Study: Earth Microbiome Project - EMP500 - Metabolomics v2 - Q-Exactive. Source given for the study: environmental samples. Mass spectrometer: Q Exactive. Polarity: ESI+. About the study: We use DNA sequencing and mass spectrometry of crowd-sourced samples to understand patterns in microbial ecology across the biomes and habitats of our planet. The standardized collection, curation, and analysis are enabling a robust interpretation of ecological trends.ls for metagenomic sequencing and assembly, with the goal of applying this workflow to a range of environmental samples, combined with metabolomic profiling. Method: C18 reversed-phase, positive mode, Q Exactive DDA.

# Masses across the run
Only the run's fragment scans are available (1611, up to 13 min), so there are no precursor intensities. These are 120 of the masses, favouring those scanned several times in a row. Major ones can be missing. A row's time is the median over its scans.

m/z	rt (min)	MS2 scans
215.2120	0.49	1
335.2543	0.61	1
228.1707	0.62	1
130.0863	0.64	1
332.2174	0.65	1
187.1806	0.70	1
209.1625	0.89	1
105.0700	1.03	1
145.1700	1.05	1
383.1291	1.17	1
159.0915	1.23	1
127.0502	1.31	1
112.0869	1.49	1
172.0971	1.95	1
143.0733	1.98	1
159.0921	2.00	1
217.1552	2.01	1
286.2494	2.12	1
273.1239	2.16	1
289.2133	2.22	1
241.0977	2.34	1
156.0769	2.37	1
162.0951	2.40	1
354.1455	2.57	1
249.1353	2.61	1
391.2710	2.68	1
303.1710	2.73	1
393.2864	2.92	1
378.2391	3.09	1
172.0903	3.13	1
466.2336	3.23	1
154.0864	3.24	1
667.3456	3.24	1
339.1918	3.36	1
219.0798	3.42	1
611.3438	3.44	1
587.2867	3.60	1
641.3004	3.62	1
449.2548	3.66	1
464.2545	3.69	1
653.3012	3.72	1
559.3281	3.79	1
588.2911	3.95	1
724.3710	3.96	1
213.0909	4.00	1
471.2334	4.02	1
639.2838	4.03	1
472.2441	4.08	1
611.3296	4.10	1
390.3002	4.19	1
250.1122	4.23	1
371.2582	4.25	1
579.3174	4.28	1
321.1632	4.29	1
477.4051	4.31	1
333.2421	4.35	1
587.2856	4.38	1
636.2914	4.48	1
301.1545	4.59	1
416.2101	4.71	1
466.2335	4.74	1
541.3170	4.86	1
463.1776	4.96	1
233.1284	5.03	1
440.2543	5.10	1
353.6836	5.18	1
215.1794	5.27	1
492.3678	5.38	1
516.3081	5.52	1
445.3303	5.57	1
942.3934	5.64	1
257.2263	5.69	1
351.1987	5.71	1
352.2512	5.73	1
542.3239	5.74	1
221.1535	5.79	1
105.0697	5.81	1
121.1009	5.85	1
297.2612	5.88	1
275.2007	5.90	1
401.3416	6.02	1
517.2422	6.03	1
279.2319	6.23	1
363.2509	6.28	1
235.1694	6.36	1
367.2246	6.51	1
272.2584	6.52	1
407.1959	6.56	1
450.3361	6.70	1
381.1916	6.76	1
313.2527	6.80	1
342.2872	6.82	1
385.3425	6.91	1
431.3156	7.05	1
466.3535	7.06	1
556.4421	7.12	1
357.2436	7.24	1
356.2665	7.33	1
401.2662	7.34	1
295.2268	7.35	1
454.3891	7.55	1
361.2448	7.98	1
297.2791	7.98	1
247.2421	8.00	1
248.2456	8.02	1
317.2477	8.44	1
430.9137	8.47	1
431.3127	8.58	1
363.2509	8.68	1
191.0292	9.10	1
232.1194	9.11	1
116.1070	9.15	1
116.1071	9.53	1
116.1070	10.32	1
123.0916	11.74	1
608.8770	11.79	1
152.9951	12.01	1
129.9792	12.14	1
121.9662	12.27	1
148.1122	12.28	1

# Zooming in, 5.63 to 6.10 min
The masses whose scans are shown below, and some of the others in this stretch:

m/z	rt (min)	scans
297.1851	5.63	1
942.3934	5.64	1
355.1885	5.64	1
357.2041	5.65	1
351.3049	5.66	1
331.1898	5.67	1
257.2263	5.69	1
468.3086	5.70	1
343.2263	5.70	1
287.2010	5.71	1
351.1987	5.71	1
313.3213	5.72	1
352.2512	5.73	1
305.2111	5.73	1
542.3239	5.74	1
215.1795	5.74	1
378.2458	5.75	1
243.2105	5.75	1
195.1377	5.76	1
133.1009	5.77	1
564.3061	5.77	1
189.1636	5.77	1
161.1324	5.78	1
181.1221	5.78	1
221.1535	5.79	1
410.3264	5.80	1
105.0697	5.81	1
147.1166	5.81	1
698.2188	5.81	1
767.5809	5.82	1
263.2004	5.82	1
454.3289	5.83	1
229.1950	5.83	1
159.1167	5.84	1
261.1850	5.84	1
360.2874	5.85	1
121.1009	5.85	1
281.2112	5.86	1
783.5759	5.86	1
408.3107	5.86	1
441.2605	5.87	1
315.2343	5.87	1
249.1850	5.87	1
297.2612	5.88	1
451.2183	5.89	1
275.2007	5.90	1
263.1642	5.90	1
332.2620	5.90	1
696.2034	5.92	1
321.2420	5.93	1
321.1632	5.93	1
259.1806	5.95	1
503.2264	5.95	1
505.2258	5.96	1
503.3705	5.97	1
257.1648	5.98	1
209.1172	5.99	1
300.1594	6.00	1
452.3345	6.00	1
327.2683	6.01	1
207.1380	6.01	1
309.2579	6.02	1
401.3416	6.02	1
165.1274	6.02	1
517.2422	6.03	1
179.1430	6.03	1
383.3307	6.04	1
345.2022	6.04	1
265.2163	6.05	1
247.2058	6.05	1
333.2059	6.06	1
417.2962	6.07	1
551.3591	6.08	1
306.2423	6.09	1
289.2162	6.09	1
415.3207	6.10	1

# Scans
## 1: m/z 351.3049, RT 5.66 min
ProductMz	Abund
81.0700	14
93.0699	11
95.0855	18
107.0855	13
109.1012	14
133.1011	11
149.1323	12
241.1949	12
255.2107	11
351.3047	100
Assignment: Ion formula probably C26H39+. (p = 0.74).
Fragment ions:
- 81.0700 = C6H9+
- 93.0699 = C7H9+
- 95.0855 = C7H11+
- 107.0855 = C8H11+
- 109.1012 = C8H13+
- 133.1011 = C10H13+
- 149.1323 = C11H17+
- 241.1949 = C18H25+ loss of C8H14
- 255.2107 = C19H27+ loss of C7H12
- 351.3047 = C26H39+ (precursor)

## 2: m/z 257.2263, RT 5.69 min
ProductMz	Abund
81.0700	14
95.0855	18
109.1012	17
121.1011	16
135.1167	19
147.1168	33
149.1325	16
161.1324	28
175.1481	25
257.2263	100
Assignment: Ion formula C19H29+; adduct and structure open. (p = 1.00). Likely class: Steroids and steroid derivatives.
Fragment ions:
- 81.0700 = C6H9+ loss of C13H20
- 95.0855 = C7H11+ loss of C12H18
- 109.1012 = C8H13+ loss of C11H16
- 121.1011 = C9H13+ loss of C10H16
- 135.1167 = C10H15+ loss of C9H14
- 147.1168 = C11H15+ loss of C8H14
- 149.1325 = C11H17+ loss of C8H12
- 161.1324 = C12H17+ loss of C7H12
- 175.1481 = C13H19+ loss of C6H10
- 257.2263 = C19H29+ (precursor)

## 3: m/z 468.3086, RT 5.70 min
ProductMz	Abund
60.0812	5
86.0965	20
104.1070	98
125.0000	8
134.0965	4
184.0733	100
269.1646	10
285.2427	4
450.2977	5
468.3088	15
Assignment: lysophosphatidylcholine; LPC 14:0; C22H46NO7P; [M+H]+. Branching and the place of the chain on the backbone are not determined.
Fragment ions:
- 60.0812 = C3H10N+
- 86.0965 = C5H12N+
- 104.1070 = C5H14NO+
- 125.0000 = C2H6O4P+
- 184.0733 = C5H15NO4P+
- 285.2427 = C17H33O3+ loss of C5H14NO4P
- 450.2977 = C22H45NO6P+ loss of H2O
- 468.3088 = C22H47NO7P+ (precursor)

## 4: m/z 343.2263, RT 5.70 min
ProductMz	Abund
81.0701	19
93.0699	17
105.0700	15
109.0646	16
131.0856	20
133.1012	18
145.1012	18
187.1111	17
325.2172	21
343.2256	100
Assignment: Ion formula C22H31O3+; adduct and structure open. (p = 1.00).
Fragment ions:
- 81.0701 = C6H9+
- 93.0699 = C7H9+
- 105.0700 = C8H9+
- 109.0646 = C7H9O+
- 131.0856 = C10H11+
- 133.1012 = C10H13+
- 145.1012 = C11H13+ loss of C11H18O3
- 187.1111 = C13H15O+ loss of C9H16O2
- 325.2172 = C22H29O2+ loss of H2O
- 343.2256 = C22H31O3+ (precursor)

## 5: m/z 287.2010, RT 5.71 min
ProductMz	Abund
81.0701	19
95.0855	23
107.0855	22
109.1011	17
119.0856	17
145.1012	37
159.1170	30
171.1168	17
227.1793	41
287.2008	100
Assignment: Ion formula C19H27O2+; adduct and structure open. (p = 1.00).
Fragment ions:
- 81.0701 = C6H9+
- 95.0855 = C7H11+ loss of C12H16O2
- 107.0855 = C8H11+ loss of C11H16O2
- 109.1011 = C8H13+ loss of C11H14O2
- 119.0856 = C9H11+ loss of C10H16O2
- 145.1012 = C11H13+ loss of C8H14O2
- 159.1170 = C12H15+ loss of C7H12O2
- 171.1168 = C13H15+ loss of C6H12O2
- 227.1793 = C17H23+ loss of C2H4O2
- 287.2008 = C19H27O2+ (precursor)

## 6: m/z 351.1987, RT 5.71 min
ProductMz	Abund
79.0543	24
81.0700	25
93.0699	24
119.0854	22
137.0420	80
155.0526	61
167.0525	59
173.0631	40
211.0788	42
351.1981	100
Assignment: Ion formula probably C20H31O3S+. (p = 0.80).
Fragment ions:
- 79.0543 = C6H7+
- 81.0700 = C6H9+
- 93.0699 = C7H9+
- 119.0854 = C9H11+
- 137.0420 = C8H9S+
- 155.0526 = C8H11OS+ loss of C12H20O2
- 167.0525 = C9H11OS+ loss of C11H20O2
- 173.0631 = C8H13O2S+ loss of C12H18O
- 211.0788 = C11H15O2S+ loss of C9H16O
- 351.1981 = C20H31O3S+ (precursor)

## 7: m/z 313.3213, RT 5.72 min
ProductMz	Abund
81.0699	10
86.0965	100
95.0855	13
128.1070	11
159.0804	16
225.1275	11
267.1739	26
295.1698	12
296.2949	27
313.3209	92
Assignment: Ion C19H41N2O+, likely [M+H]+ of C19H40N2O; structure open. (p = 0.87).
Ranked candidates for C19H40N2O [M+H]+:
- N-(5-aminopentyl)tetradecanamide, CCCCCCCCCCCCCC(=O)NCCCCCN (in silico) 0.14
- CCCCCCCCCCCCNC(=O)CCCCCCN (in silico) 0.03
- not listed 0.83
Fragment ions:
- 81.0699 = C6H9+
- 86.0965 = C5H12N+
- 95.0855 = C7H11+
- 128.1070 = C7H14NO+ loss of C12H27N
- 296.2949 = C19H38NO+ loss of NH3
- 313.3209 = C19H41N2O+ (precursor)

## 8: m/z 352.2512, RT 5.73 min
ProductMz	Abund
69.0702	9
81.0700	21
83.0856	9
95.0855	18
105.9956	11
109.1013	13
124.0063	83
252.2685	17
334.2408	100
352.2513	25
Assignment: Ion C17H38NO4S+, likely [M+H]+ of C17H37NO4S; structure open. (p = 0.97). Likely class: Organic sulfonic acids and derivatives.
Fragment ions:
- 69.0702 = C5H9+
- 81.0700 = C6H9+
- 83.0856 = C6H11+
- 95.0855 = C7H11+
- 105.9956 = C2H4NO2S+
- 109.1013 = C8H13+
- 124.0063 = C2H6NO3S+
- 252.2685 = C17H34N+
- 334.2408 = C17H36NO3S+ loss of H2O
- 352.2513 = C17H38NO4S+ (precursor)

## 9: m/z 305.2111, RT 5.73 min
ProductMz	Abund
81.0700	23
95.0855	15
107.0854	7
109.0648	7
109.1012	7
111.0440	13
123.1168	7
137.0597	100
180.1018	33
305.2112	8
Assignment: Ion formula C19H29O3+; adduct and structure open. (p = 0.98).
Fragment ions:
- 81.0700 = C6H9+
- 95.0855 = C7H11+
- 107.0854 = C8H11+ loss of C11H18O3
- 109.0648 = C7H9O+ loss of C12H20O2
- 109.1012 = C8H13+ loss of C11H16O3
- 111.0440 = C6H7O2+ loss of C13H22O
- 123.1168 = C9H15+ loss of C10H14O3
- 137.0597 = C8H9O2+ loss of C11H20O
- 305.2112 = C19H29O3+ (precursor)

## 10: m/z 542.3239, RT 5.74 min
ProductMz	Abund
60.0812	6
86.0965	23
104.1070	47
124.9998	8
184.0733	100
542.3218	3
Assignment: LPC 20:5, C28H48NO7P, [M+H]+; lysophosphatidylcholine by its class-specific fragments. Double-bond position and branching are not determined.
Fragment ions:
- 60.0812 = C3H10N+
- 86.0965 = C5H12N+
- 104.1070 = C5H14NO+
- 124.9998 = C2H6O4P+
- 184.0733 = C5H15NO4P+
- 542.3218 = C28H49NO7P+ (precursor)

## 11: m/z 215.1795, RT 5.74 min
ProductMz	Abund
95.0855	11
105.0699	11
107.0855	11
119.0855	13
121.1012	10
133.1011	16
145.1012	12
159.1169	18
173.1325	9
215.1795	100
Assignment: Ion formula C16H23+; adduct and structure open. (p = 1.00).
Fragment ions:
- 95.0855 = C7H11+ loss of C9H12
- 105.0699 = C8H9+ loss of C8H14
- 107.0855 = C8H11+ loss of C8H12
- 119.0855 = C9H11+ loss of C7H12
- 121.1012 = C9H13+ loss of C7H10
- 133.1011 = C10H13+ loss of C6H10
- 145.1012 = C11H13+ loss of C5H10
- 159.1169 = C12H15+ loss of C4H8
- 173.1325 = C13H17+ loss of C3H6
- 215.1795 = C16H23+ (precursor)

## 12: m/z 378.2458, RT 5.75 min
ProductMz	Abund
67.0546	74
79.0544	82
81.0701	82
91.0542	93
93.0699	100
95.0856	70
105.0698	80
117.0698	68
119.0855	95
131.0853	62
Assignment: Ion formula probably C22H36NO2S+. (p = 0.81).
Fragment ions:
- 67.0546 = C5H7+
- 79.0544 = C6H7+
- 81.0701 = C6H9+
- 91.0542 = C7H7+
- 93.0699 = C7H9+
- 95.0856 = C7H11+
- 105.0698 = C8H9+
- 117.0698 = C9H9+
- 119.0855 = C9H11+
- 131.0853 = C10H11+

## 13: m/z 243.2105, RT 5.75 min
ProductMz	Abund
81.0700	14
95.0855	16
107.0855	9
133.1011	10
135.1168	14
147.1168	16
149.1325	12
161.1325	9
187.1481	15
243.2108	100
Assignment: Ion formula C18H27+; adduct and structure open. (p = 1.00).
Fragment ions:
- 81.0700 = C6H9+ loss of C12H18
- 95.0855 = C7H11+ loss of C11H16
- 107.0855 = C8H11+ loss of C10H16
- 133.1011 = C10H13+ loss of C8H14
- 135.1168 = C10H15+ loss of C8H12
- 147.1168 = C11H15+ loss of C7H12
- 149.1325 = C11H17+ loss of C7H10
- 161.1325 = C12H17+ loss of C6H10
- 187.1481 = C14H19+ loss of C4H8
- 243.2108 = C18H27+ (precursor)

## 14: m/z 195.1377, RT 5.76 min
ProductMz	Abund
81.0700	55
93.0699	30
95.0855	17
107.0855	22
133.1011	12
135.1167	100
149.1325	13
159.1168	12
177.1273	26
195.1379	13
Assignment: Ion formula C12H19O2+; adduct and structure open. (p = 1.00).
Fragment ions:
- 81.0700 = C6H9+ loss of C6H10O2
- 93.0699 = C7H9+ loss of C5H10O2
- 95.0855 = C7H11+ loss of C5H8O2
- 107.0855 = C8H11+ loss of C4H8O2
- 133.1011 = C10H13+ loss of C2H6O2
- 135.1167 = C10H15+ loss of C2H4O2
- 149.1325 = C11H17+ loss of CH2O2
- 159.1168 = C12H15+ loss of 2 H2O
- 177.1273 = C12H17O+ loss of H2O
- 195.1379 = C12H19O2+ (precursor)

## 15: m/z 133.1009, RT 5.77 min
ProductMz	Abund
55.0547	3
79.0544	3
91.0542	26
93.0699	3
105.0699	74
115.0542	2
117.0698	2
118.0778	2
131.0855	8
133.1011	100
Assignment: Ion formula C10H13+; adduct and structure open. (p = 1.00).
Fragment ions:
- 91.0542 = C7H7+ loss of C3H6
- 105.0699 = C8H9+ loss of C2H4
- 133.1011 = C10H13+ (precursor)

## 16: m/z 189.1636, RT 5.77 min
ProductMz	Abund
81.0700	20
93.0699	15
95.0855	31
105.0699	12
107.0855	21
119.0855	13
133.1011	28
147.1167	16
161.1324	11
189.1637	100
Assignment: Ion formula C14H21+; adduct and structure open. (p = 1.00).
Fragment ions:
- 81.0700 = C6H9+ loss of C8H12
- 93.0699 = C7H9+ loss of C7H12
- 95.0855 = C7H11+ loss of C7H10
- 105.0699 = C8H9+ loss of C6H12
- 107.0855 = C8H11+ loss of C6H10
- 119.0855 = C9H11+ loss of C5H10
- 133.1011 = C10H13+ loss of C4H8
- 147.1167 = C11H15+ loss of C3H6
- 161.1324 = C12H17+ loss of C2H4
- 189.1637 = C14H21+ (precursor)

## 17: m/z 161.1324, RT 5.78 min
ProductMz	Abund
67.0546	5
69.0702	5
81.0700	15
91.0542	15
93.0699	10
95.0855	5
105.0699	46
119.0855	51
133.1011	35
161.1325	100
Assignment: Ion formula C12H17+; adduct and structure open. (p = 0.99).
Fragment ions:
- 67.0546 = C5H7+ loss of C7H10
- 69.0702 = C5H9+ loss of C7H8
- 81.0700 = C6H9+ loss of C6H8
- 91.0542 = C7H7+ loss of C5H10
- 93.0699 = C7H9+ loss of C5H8
- 95.0855 = C7H11+ loss of C5H6
- 105.0699 = C8H9+ loss of C4H8
- 119.0855 = C9H11+ loss of C3H6
- 133.1011 = C10H13+ loss of C2H4
- 161.1325 = C12H17+ (precursor)

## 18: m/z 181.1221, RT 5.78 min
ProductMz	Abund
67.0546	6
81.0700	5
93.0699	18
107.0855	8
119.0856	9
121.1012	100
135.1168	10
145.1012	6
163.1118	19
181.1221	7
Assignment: Ion C11H17O2+, likely [M+H]+ of C11H16O2; structure open. (p = 0.90).
Fragment ions:
- 67.0546 = C5H7+ loss of C6H10O2
- 81.0700 = C6H9+ loss of C5H8O2
- 93.0699 = C7H9+ loss of C4H8O2
- 107.0855 = C8H11+ loss of C3H6O2
- 119.0856 = C9H11+ loss of C2H6O2
- 121.1012 = C9H13+ loss of C2H4O2
- 135.1168 = C10H15+ loss of CH2O2
- 145.1012 = C11H13+ loss of 2 H2O
- 163.1118 = C11H15O+ loss of H2O
- 181.1221 = C11H17O2+ (precursor)

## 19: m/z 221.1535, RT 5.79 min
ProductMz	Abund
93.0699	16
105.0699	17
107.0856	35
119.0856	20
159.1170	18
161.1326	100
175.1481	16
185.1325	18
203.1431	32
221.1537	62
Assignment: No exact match. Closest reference: Walleminone, C=C1CC(O)C(O)C(C)C(=O)CC2C1CC2(C)C ([M+H-H2O]+ 235.1693), shifted by -14.0157 (-CH2). Ion formula C14H21O2+. Treat the relationship as a lead only.
Fragment ions:
- 93.0699 = C7H9+ loss of C7H12O2
- 105.0699 = C8H9+ loss of C6H12O2
- 107.0856 = C8H11+ loss of C6H10O2
- 119.0856 = C9H11+ loss of C5H10O2
- 159.1170 = C12H15+ loss of C2H6O2
- 161.1326 = C12H17+ loss of C2H4O2
- 175.1481 = C13H19+ loss of CH2O2
- 185.1325 = C14H17+ loss of 2 H2O
- 203.1431 = C14H19O+ loss of H2O
- 221.1537 = C14H21O2+ (precursor)

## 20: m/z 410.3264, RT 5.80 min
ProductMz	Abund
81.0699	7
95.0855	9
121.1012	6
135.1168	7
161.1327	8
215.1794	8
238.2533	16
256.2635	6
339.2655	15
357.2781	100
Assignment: Formula C24H40O4, ion [M+NH4]+. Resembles Deoxycholic acid (O=C(O)CCC(C)C1CCC2C3CCC4CC(O)CCC4(C)C3CC(O)C12C) but not peak for peak; possibly an isomer. The isomer ChenoDeoxyCholic acid (CC(CCC(=O)O)C1CCC2C3C(O)CC4CC(O)CCC4(C)C3CCC12C) fits about as well. Class: Lipids and lipid-like molecules > Steroids and steroid derivatives.
Fragment ions:
- 81.0699 = C6H9+
- 95.0855 = C7H11+
- 121.1012 = C9H13+
- 135.1168 = C10H15+
- 161.1327 = C12H17+
- 215.1794 = C16H23+
- 357.2781 = C24H37O2+ loss of 2 H2O + NH3

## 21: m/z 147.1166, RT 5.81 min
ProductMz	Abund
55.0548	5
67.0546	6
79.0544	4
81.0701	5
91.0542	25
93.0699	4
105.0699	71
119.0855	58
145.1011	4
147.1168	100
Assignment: Ion formula C11H15+; adduct and structure open. (p = 1.00).
Fragment ions:
- 55.0548 = C4H7+ loss of C7H8
- 67.0546 = C5H7+ loss of C6H8
- 79.0544 = C6H7+ loss of C5H8
- 81.0701 = C6H9+ loss of C5H6
- 91.0542 = C7H7+ loss of C4H8
- 93.0699 = C7H9+ loss of C4H6
- 105.0699 = C8H9+ loss of C3H6
- 119.0855 = C9H11+ loss of C2H4
- 147.1168 = C11H15+ (precursor)

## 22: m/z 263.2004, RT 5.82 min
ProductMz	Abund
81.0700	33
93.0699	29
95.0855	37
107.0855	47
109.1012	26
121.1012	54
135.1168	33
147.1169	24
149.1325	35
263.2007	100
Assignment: Ion formula C17H27O2+; adduct and structure open. (p = 1.00).
Fragment ions:
- 81.0700 = C6H9+ loss of C11H18O2
- 93.0699 = C7H9+ loss of C10H18O2
- 95.0855 = C7H11+ loss of C10H16O2
- 107.0855 = C8H11+ loss of C9H16O2
- 109.1012 = C8H13+ loss of C9H14O2
- 121.1012 = C9H13+ loss of C8H14O2
- 135.1168 = C10H15+ loss of C7H12O2
- 147.1169 = C11H15+ loss of C6H12O2
- 149.1325 = C11H17+ loss of C6H10O2
- 263.2007 = C17H27O2+ (precursor)

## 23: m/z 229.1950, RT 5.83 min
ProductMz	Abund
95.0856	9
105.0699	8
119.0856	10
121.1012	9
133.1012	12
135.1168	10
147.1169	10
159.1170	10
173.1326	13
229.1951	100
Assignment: Ion formula C17H25+; adduct and structure open. (p = 0.99).
Fragment ions:
- 95.0856 = C7H11+ loss of C10H14
- 105.0699 = C8H9+ loss of C9H16
- 119.0856 = C9H11+ loss of C8H14
- 121.1012 = C9H13+ loss of C8H12
- 133.1012 = C10H13+ loss of C7H12
- 135.1168 = C10H15+ loss of C7H10
- 147.1169 = C11H15+ loss of C6H10
- 159.1170 = C12H15+ loss of C5H10
- 173.1326 = C13H17+ loss of C4H8
- 229.1951 = C17H25+ (precursor)

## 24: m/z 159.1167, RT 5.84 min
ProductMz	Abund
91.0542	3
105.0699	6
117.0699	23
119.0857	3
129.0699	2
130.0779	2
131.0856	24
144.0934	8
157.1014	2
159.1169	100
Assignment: Ion formula C12H15+; adduct and structure open. (p = 1.00).
Fragment ions:
- 91.0542 = C7H7+ loss of C5H8
- 105.0699 = C8H9+ loss of C4H6
- 117.0699 = C9H9+ loss of C3H6
- 119.0857 = C9H11+ loss of C3H4
- 129.0699 = C10H9+ loss of C2H6
- 131.0856 = C10H11+ loss of C2H4
- 144.0934 = C11H12+•
- 159.1169 = C12H15+ (precursor)

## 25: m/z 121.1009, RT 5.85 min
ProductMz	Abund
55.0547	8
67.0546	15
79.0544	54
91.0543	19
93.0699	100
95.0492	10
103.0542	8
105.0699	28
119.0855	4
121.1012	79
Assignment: Ion formula C9H13+; adduct and structure open. (p = 1.00).
Fragment ions:
- 55.0547 = C4H7+ loss of C5H6
- 67.0546 = C5H7+ loss of C4H6
- 79.0544 = C6H7+ loss of C3H6
- 91.0543 = C7H7+ loss of C2H6
- 93.0699 = C7H9+ loss of C2H4
- 105.0699 = C8H9+ loss of CH4
- 121.1012 = C9H13+ (precursor)

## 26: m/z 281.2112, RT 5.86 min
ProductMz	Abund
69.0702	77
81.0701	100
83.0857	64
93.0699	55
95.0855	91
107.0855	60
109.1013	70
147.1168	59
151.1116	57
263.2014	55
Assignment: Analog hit: FA 18:2;O3 | [M+H-2H2O]+ | delta -12.0000 | -C. Ion formula C17H29O3+. The link is tentative.
Fragment ions:
- 69.0702 = C5H9+
- 81.0701 = C6H9+
- 83.0857 = C6H11+ loss of C11H18O3
- 93.0699 = C7H9+ loss of C10H20O3
- 95.0855 = C7H11+ loss of C10H18O3
- 107.0855 = C8H11+ loss of C9H18O3
- 109.1013 = C8H13+ loss of C9H16O3
- 147.1168 = C11H15+ loss of C6H14O3
- 151.1116 = C10H15O+ loss of C7H14O2
- 263.2014 = C17H27O2+ loss of H2O

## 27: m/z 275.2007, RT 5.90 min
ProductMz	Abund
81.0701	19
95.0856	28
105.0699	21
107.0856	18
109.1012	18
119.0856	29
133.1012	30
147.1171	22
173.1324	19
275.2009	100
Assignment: Ion formula C18H27O2+; adduct and structure open. (p = 1.00). Likely class: Fatty Acyls.
Fragment ions:
- 81.0701 = C6H9+ loss of C12H18O2
- 95.0856 = C7H11+ loss of C11H16O2
- 105.0699 = C8H9+ loss of C10H18O2
- 107.0856 = C8H11+ loss of C10H16O2
- 109.1012 = C8H13+ loss of C10H14O2
- 119.0856 = C9H11+ loss of C9H16O2
- 133.1012 = C10H13+ loss of C8H14O2
- 147.1171 = C11H15+ loss of C7H12O2
- 173.1324 = C13H17+ loss of C5H10O2
- 275.2009 = C18H27O2+ (precursor)

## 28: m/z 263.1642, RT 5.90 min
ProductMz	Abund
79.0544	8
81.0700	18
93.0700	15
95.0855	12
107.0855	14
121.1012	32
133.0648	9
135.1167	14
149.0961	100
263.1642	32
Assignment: Ion C16H23O3+, likely [M+H]+ of C16H22O3; structure open. (p = 0.83).
Fragment ions:
- 79.0544 = C6H7+ loss of C10H16O3
- 81.0700 = C6H9+ loss of C10H14O3
- 93.0700 = C7H9+ loss of C9H14O3
- 95.0855 = C7H11+ loss of C9H12O3
- 107.0855 = C8H11+ loss of C8H12O3
- 121.1012 = C9H13+ loss of C7H10O3
- 133.0648 = C9H9O+ loss of C7H14O2
- 135.1167 = C10H15+ loss of C6H8O3
- 149.0961 = C10H13O+ loss of C6H10O2
- 263.1642 = C16H23O3+ (precursor)

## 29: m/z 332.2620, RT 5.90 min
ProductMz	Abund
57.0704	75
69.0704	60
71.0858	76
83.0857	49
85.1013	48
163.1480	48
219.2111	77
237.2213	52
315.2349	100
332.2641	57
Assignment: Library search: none. Candidate ion formulas, none certain: C18H38NO2S+, score 0.55. Top candidate: [M+H]+ of C18H37NO2S. Under C18H38NO2S+: fragments: 315.2349 C18H35O2S+, 237.2213 C16H29O+, 219.2111 C16H27+, 163.1480 C12H19+, 85.1013 C6H13+, 83.0857 C6H11+, 71.0858 C5H11+, 69.0704 C5H9+, 57.0704 C4H9+. Precursor loses NH3 to 315.2349.

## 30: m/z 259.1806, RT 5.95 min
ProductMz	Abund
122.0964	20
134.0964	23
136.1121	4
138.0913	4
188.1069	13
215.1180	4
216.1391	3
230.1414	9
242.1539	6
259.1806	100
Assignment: Ion formula C16H23N2O+; adduct and structure open. (p = 0.95).
Ranked candidates for C16H22N2O [M+H]+:
- CCC1=C(C)C(=O)NC1=Cc1[nH]c(C)c(CC)c1C 0.11
- not listed 0.89
Fragment ions:
- 122.0964 = C8H12N+ loss of C8H11NO
- 134.0964 = C9H12N+ loss of C7H11NO
- 136.1121 = C9H14N+ loss of C7H9NO
- 138.0913 = C8H12NO+ loss of C8H11N
- 188.1069 = C12H14NO+ loss of C4H9N
- 215.1180 = C13H15N2O+ loss of C3H8
- 216.1391 = C14H18NO+ loss of C2H5N
- 230.1414 = C14H18N2O+•
- 242.1539 = C16H20NO+ loss of NH3
- 259.1806 = C16H23N2O+ (precursor)

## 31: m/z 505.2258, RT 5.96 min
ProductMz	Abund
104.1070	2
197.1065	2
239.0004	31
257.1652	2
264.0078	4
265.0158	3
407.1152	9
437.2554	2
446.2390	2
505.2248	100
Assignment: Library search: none. No confident formula. Fragments with one fitting formula: 104.1070 C5H14NO+.

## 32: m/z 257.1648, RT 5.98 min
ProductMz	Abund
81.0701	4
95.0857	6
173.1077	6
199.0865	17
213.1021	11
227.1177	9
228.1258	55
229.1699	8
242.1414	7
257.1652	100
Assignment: Ion formula C16H21N2O+; adduct and structure open. (p = 0.99).
Fragment ions:
- 81.0701 = C6H9+ loss of C10H12N2O
- 95.0857 = C7H11+ loss of C9H10N2O
- 173.1077 = C11H13N2+ loss of C5H8O
- 199.0865 = C12H11N2O+ loss of C4H10
- 213.1021 = C13H13N2O+ loss of C3H8
- 227.1177 = C14H15N2O+ loss of C2H6
- 228.1258 = C14H16N2O+•
- 229.1699 = C15H21N2+ loss of CO
- 242.1414 = C15H18N2O+•
- 257.1652 = C16H21N2O+ (precursor)

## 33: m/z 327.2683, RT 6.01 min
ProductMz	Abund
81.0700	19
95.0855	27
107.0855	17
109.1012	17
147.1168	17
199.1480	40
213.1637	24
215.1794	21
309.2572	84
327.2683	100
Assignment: Ion formula C23H35O+; adduct and structure open. (p = 0.99). Likely class: Steroids and steroid derivatives.
Ranked candidates:
- C#CC(C)C1CCC2C3CC=C4CC(O)CCC4(C)C3CCC12C as [M+H]+ 0.08
- C=C1C=CCC23CCC4C(CCC5CC(O)CCC54C)C2CCC13 as [M+H]+ 0.04
- CC12CCC(O)CC1=CCC1C2CCC2(C)C(CCCC=O)CCC12 as [M+H-H2O]+ 0.03
- not listed 0.85
Fragment ions:
- 81.0700 = C6H9+
- 95.0855 = C7H11+
- 107.0855 = C8H11+
- 109.1012 = C8H13+
- 147.1168 = C11H15+ loss of C12H20O
- 199.1480 = C15H19+ loss of C8H16O
- 213.1637 = C16H21+ loss of C7H14O
- 215.1794 = C16H23+ loss of C7H12O
- 309.2572 = C23H33+ loss of H2O
- 327.2683 = C23H35O+ (precursor)

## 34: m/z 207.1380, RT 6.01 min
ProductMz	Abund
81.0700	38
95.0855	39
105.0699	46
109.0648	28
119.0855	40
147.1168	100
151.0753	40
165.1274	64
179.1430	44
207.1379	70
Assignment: Ion formula C13H19O2+; adduct and structure open. (p = 1.00).
Fragment ions:
- 81.0700 = C6H9+ loss of C7H10O2
- 95.0855 = C7H11+ loss of C6H8O2
- 105.0699 = C8H9+ loss of C5H10O2
- 109.0648 = C7H9O+ loss of C6H10O
- 119.0855 = C9H11+ loss of C4H8O2
- 147.1168 = C11H15+ loss of C2H4O2
- 151.0753 = C9H11O2+ loss of C4H8
- 165.1274 = C11H17O+ loss of C2H2O
- 179.1430 = C12H19O+ loss of CO
- 207.1379 = C13H19O2+ (precursor)

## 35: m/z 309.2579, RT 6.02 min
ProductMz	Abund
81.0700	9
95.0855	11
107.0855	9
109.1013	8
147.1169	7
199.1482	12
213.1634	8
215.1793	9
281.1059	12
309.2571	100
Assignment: Ion formula C23H33+; adduct and structure open. This ion alone may not settle the call. (p = 0.96).
Fragment ions:
- 81.0700 = C6H9+
- 95.0855 = C7H11+
- 107.0855 = C8H11+
- 109.1013 = C8H13+
- 147.1169 = C11H15+ loss of C12H18
- 199.1482 = C15H19+ loss of C8H14
- 213.1634 = C16H21+ loss of C7H12
- 215.1793 = C16H23+ loss of C7H10
- 309.2571 = C23H33+ (precursor)

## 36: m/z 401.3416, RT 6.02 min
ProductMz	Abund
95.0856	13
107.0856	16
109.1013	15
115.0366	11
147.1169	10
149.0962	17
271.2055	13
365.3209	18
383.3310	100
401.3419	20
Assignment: Ion formula C27H45O2+; adduct and structure open. (p = 1.00). Likely class: Steroids and steroid derivatives.
Ranked candidates:
- Colestolone, CC(C)CCCC(C)C1CC(=O)C2=C3CCC4CC(O)CCC4(C)C3CCC21C as [M+H]+ 0.20
- CC(C)=CCCC(C)C1CCC2C3C(O)CC4CC(O)CCC4(C)C3CC(O)C12C as [M+H-H2O]+ 0.08
- cholesta-5,7-dien-3beta,25-diol, CC(CCCC(C)(C)O)C1CCC2C3=CC=C4CC(O)CCC4(C)C3CCC21C as [M+H]+ 0.06
- Calcidiol, C=C1CCC(O)CC1=CC=C1CCCC2(C)C1CCC2C(C)CCCC(C)(C)O as [M+H]+ 0.05
- 25-epoxycholesterol, CC(CCC1OC1(C)C)C1CCC2C3CC=C4CC(O)CCC4(C)C3CCC12C as [M+H]+ 0.05
- not listed 0.56
Fragment ions:
- 95.0856 = C7H11+
- 107.0856 = C8H11+
- 109.1013 = C8H13+
- 147.1169 = C11H15+
- 149.0962 = C10H13O+
- 271.2055 = C19H27O+ loss of C8H18O
- 365.3209 = C27H41+ loss of 2 H2O
- 383.3310 = C27H43O+ loss of H2O
- 401.3419 = C27H45O2+ (precursor)

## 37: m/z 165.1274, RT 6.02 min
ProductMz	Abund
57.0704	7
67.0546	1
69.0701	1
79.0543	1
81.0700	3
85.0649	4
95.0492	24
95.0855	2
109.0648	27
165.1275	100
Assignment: Ion formula C11H17O+; adduct and structure open. (p = 1.00).
Fragment ions:
- 57.0704 = C4H9+ loss of C7H8O
- 67.0546 = C5H7+ loss of C6H10O
- 69.0701 = C5H9+ loss of C6H8O
- 79.0543 = C6H7+ loss of C5H10O
- 81.0700 = C6H9+ loss of C5H8O
- 85.0649 = C5H9O+ loss of C6H8
- 95.0492 = C6H7O+ loss of C5H10
- 95.0855 = C7H11+ loss of C4H6O
- 109.0648 = C7H9O+ loss of C4H8
- 165.1275 = C11H17O+ (precursor)

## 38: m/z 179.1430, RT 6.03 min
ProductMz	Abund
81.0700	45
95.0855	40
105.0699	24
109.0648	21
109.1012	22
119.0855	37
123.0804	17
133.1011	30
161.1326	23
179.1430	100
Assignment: Ion formula C12H19O+; adduct and structure open. (p = 1.00).
Fragment ions:
- 81.0700 = C6H9+ loss of C6H10O
- 95.0855 = C7H11+ loss of C5H8O
- 105.0699 = C8H9+ loss of C4H10O
- 109.0648 = C7H9O+ loss of C5H10
- 109.1012 = C8H13+ loss of C4H6O
- 119.0855 = C9H11+ loss of C3H8O
- 123.0804 = C8H11O+ loss of C4H8
- 133.1011 = C10H13+ loss of C2H6O
- 161.1326 = C12H17+ loss of H2O
- 179.1430 = C12H19O+ (precursor)

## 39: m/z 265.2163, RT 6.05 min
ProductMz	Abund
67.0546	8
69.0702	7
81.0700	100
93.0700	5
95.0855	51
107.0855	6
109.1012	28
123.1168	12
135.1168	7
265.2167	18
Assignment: Ion formula C17H29O2+; adduct and structure open. (p = 1.00).
Fragment ions:
- 67.0546 = C5H7+ loss of C12H22O2
- 69.0702 = C5H9+ loss of C12H20O2
- 81.0700 = C6H9+ loss of C11H20O2
- 93.0700 = C7H9+ loss of C10H20O2
- 95.0855 = C7H11+ loss of C10H18O2
- 107.0855 = C8H11+ loss of C9H18O2
- 109.1012 = C8H13+ loss of C9H16O2
- 123.1168 = C9H15+ loss of C8H14O2
- 135.1168 = C10H15+ loss of C7H14O2
- 265.2167 = C17H29O2+ (precursor)

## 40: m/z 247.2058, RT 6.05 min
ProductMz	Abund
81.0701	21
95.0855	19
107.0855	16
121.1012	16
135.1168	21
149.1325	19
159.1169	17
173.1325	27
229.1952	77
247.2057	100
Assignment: Ion formula C17H27O+; adduct and structure open. (p = 1.00).
Ranked candidates for C17H26O [M+H]+:
- CC(=O)CC1(C)C2CC3(CC=C2C)C(C)CCC13 0.13
- CCC=CCC=CCC=CCC=CCCC(C)=O (in silico) 0.03
- not listed 0.84
Fragment ions:
- 81.0701 = C6H9+ loss of C11H18O
- 95.0855 = C7H11+ loss of C10H16O
- 107.0855 = C8H11+ loss of C9H16O
- 121.1012 = C9H13+ loss of C8H14O
- 135.1168 = C10H15+ loss of C7H12O
- 149.1325 = C11H17+ loss of C6H10O
- 159.1169 = C12H15+ loss of C5H12O
- 173.1325 = C13H17+ loss of C4H10O
- 229.1952 = C17H25+ loss of H2O
- 247.2057 = C17H27O+ (precursor)

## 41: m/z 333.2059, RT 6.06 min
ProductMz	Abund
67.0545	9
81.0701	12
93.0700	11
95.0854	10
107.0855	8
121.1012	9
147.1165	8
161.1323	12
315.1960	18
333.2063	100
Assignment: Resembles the [M+H-H2O]+ spectrum of FA 18:4;O (m/z 275.2006); the precursor differs by +C2H2O2. Ion formula C20H29O4+. The link is tentative.
Fragment ions:
- 67.0545 = C5H7+
- 81.0701 = C6H9+
- 93.0700 = C7H9+
- 95.0854 = C7H11+
- 107.0855 = C8H11+
- 121.1012 = C9H13+
- 147.1165 = C11H15+ loss of C9H14O4
- 161.1323 = C12H17+ loss of C8H12O4
- 315.1960 = C20H27O3+ loss of H2O
- 333.2063 = C20H29O4+ (precursor)

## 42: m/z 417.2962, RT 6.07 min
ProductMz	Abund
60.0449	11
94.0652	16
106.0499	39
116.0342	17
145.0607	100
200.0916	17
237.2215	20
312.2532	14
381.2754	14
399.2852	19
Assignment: Ion C21H41N2O6+, likely [M+H]+ of C21H40N2O6; structure open. (p = 0.96).
Ranked candidates for C21H40N2O6 [M+H]+:
- CCCCCCCCCCCCCC(O)CC(=O)NCC(=O)NC(CO)C(=O)O (in silico) 0.15
- CC(C)CCCCCCCCCCC(O)CC(=O)NCC(=O)NC(CO)C(=O)O (in silico) 0.06
- not listed 0.79
Fragment ions:
- 60.0449 = C2H6NO+
- 94.0652 = C6H8N+
- 106.0499 = C3H8NO3+
- 116.0342 = C4H6NO3+
- 145.0607 = C5H9N2O3+
- 200.0916 = C9H14NO4+
- 237.2215 = C16H29O+ loss of C5H12N2O5
- 312.2532 = C18H34NO3+ loss of C3H7NO3
- 381.2754 = C21H37N2O4+ loss of 2 H2O
- 399.2852 = C21H39N2O5+ loss of H2O

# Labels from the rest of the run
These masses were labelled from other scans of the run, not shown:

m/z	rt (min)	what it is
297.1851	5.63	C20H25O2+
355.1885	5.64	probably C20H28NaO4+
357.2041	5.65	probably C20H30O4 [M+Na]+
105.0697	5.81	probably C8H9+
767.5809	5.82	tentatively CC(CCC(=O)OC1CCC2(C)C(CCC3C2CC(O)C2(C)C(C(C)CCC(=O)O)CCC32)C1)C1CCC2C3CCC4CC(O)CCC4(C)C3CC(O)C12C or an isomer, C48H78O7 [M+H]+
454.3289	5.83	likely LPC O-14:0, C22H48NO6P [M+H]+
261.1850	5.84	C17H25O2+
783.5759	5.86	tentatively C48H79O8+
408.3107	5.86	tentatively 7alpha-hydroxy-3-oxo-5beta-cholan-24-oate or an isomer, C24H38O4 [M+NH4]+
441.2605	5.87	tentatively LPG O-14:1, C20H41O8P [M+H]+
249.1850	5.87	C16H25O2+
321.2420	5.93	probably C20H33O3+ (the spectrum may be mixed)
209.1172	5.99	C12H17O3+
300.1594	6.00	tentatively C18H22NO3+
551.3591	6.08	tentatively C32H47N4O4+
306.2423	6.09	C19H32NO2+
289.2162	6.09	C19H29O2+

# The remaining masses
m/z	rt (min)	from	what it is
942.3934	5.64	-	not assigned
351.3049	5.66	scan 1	tentatively C26H39+
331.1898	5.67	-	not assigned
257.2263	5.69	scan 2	C19H29+
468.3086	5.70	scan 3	LPC 14:0, C22H46NO7P [M+H]+
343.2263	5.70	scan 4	C22H31O3+
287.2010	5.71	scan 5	C19H27O2+
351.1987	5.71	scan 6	tentatively C20H31O3S+
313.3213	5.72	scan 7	probably C19H40N2O [M+H]+
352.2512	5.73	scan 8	probably C17H37NO4S [M+H]+
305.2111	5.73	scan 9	C19H29O3+
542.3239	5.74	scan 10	LPC 20:5, C28H48NO7P [M+H]+
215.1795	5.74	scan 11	C16H23+
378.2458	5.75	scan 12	tentatively C22H36NO2S+
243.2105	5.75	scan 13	C18H27+
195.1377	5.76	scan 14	C12H19O2+
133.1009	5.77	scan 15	C10H13+
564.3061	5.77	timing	probably [M+Na]+ of the molecule that gives 542.3239 (LPC 20:5)
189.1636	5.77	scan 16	C14H21+
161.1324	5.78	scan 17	C12H17+
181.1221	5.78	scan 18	probably C11H16O2 [M+H]+
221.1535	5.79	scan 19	C14H21O2+
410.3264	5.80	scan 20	tentatively Deoxycholic acid or an isomer, C24H40O4 [M+NH4]+
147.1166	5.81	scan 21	C11H15+
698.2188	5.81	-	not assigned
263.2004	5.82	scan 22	C17H27O2+
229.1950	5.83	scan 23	C17H25+
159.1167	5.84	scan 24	C12H15+
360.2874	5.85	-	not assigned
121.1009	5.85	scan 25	C9H13+
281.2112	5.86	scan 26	C17H29O3+
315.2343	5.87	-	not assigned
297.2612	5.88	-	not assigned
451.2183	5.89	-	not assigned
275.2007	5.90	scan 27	C18H27O2+
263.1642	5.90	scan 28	probably C16H22O3 [M+H]+
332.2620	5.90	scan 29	not assigned
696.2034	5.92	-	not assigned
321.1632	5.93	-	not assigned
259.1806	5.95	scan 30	C16H23N2O+
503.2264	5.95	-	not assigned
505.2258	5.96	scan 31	not assigned
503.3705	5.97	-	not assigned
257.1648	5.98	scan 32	C16H21N2O+
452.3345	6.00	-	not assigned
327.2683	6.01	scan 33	C23H35O+
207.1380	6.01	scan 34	C13H19O2+
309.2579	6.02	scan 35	probably C23H33+
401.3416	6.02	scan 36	C27H45O2+
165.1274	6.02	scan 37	C11H17O+
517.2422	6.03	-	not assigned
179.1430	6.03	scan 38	C12H19O+
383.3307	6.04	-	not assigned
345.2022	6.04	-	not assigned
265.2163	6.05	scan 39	C17H29O2+
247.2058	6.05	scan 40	C17H27O+
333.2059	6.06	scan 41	C20H29O4+
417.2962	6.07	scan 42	probably C21H40N2O6 [M+H]+
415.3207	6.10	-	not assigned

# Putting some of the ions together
- At 5.74 min, 2 masses probably come from one molecule, LPC 20:5 (C28H48NO7P): 542.3239 [M+H]+ and 564.3061 [M+Na]+.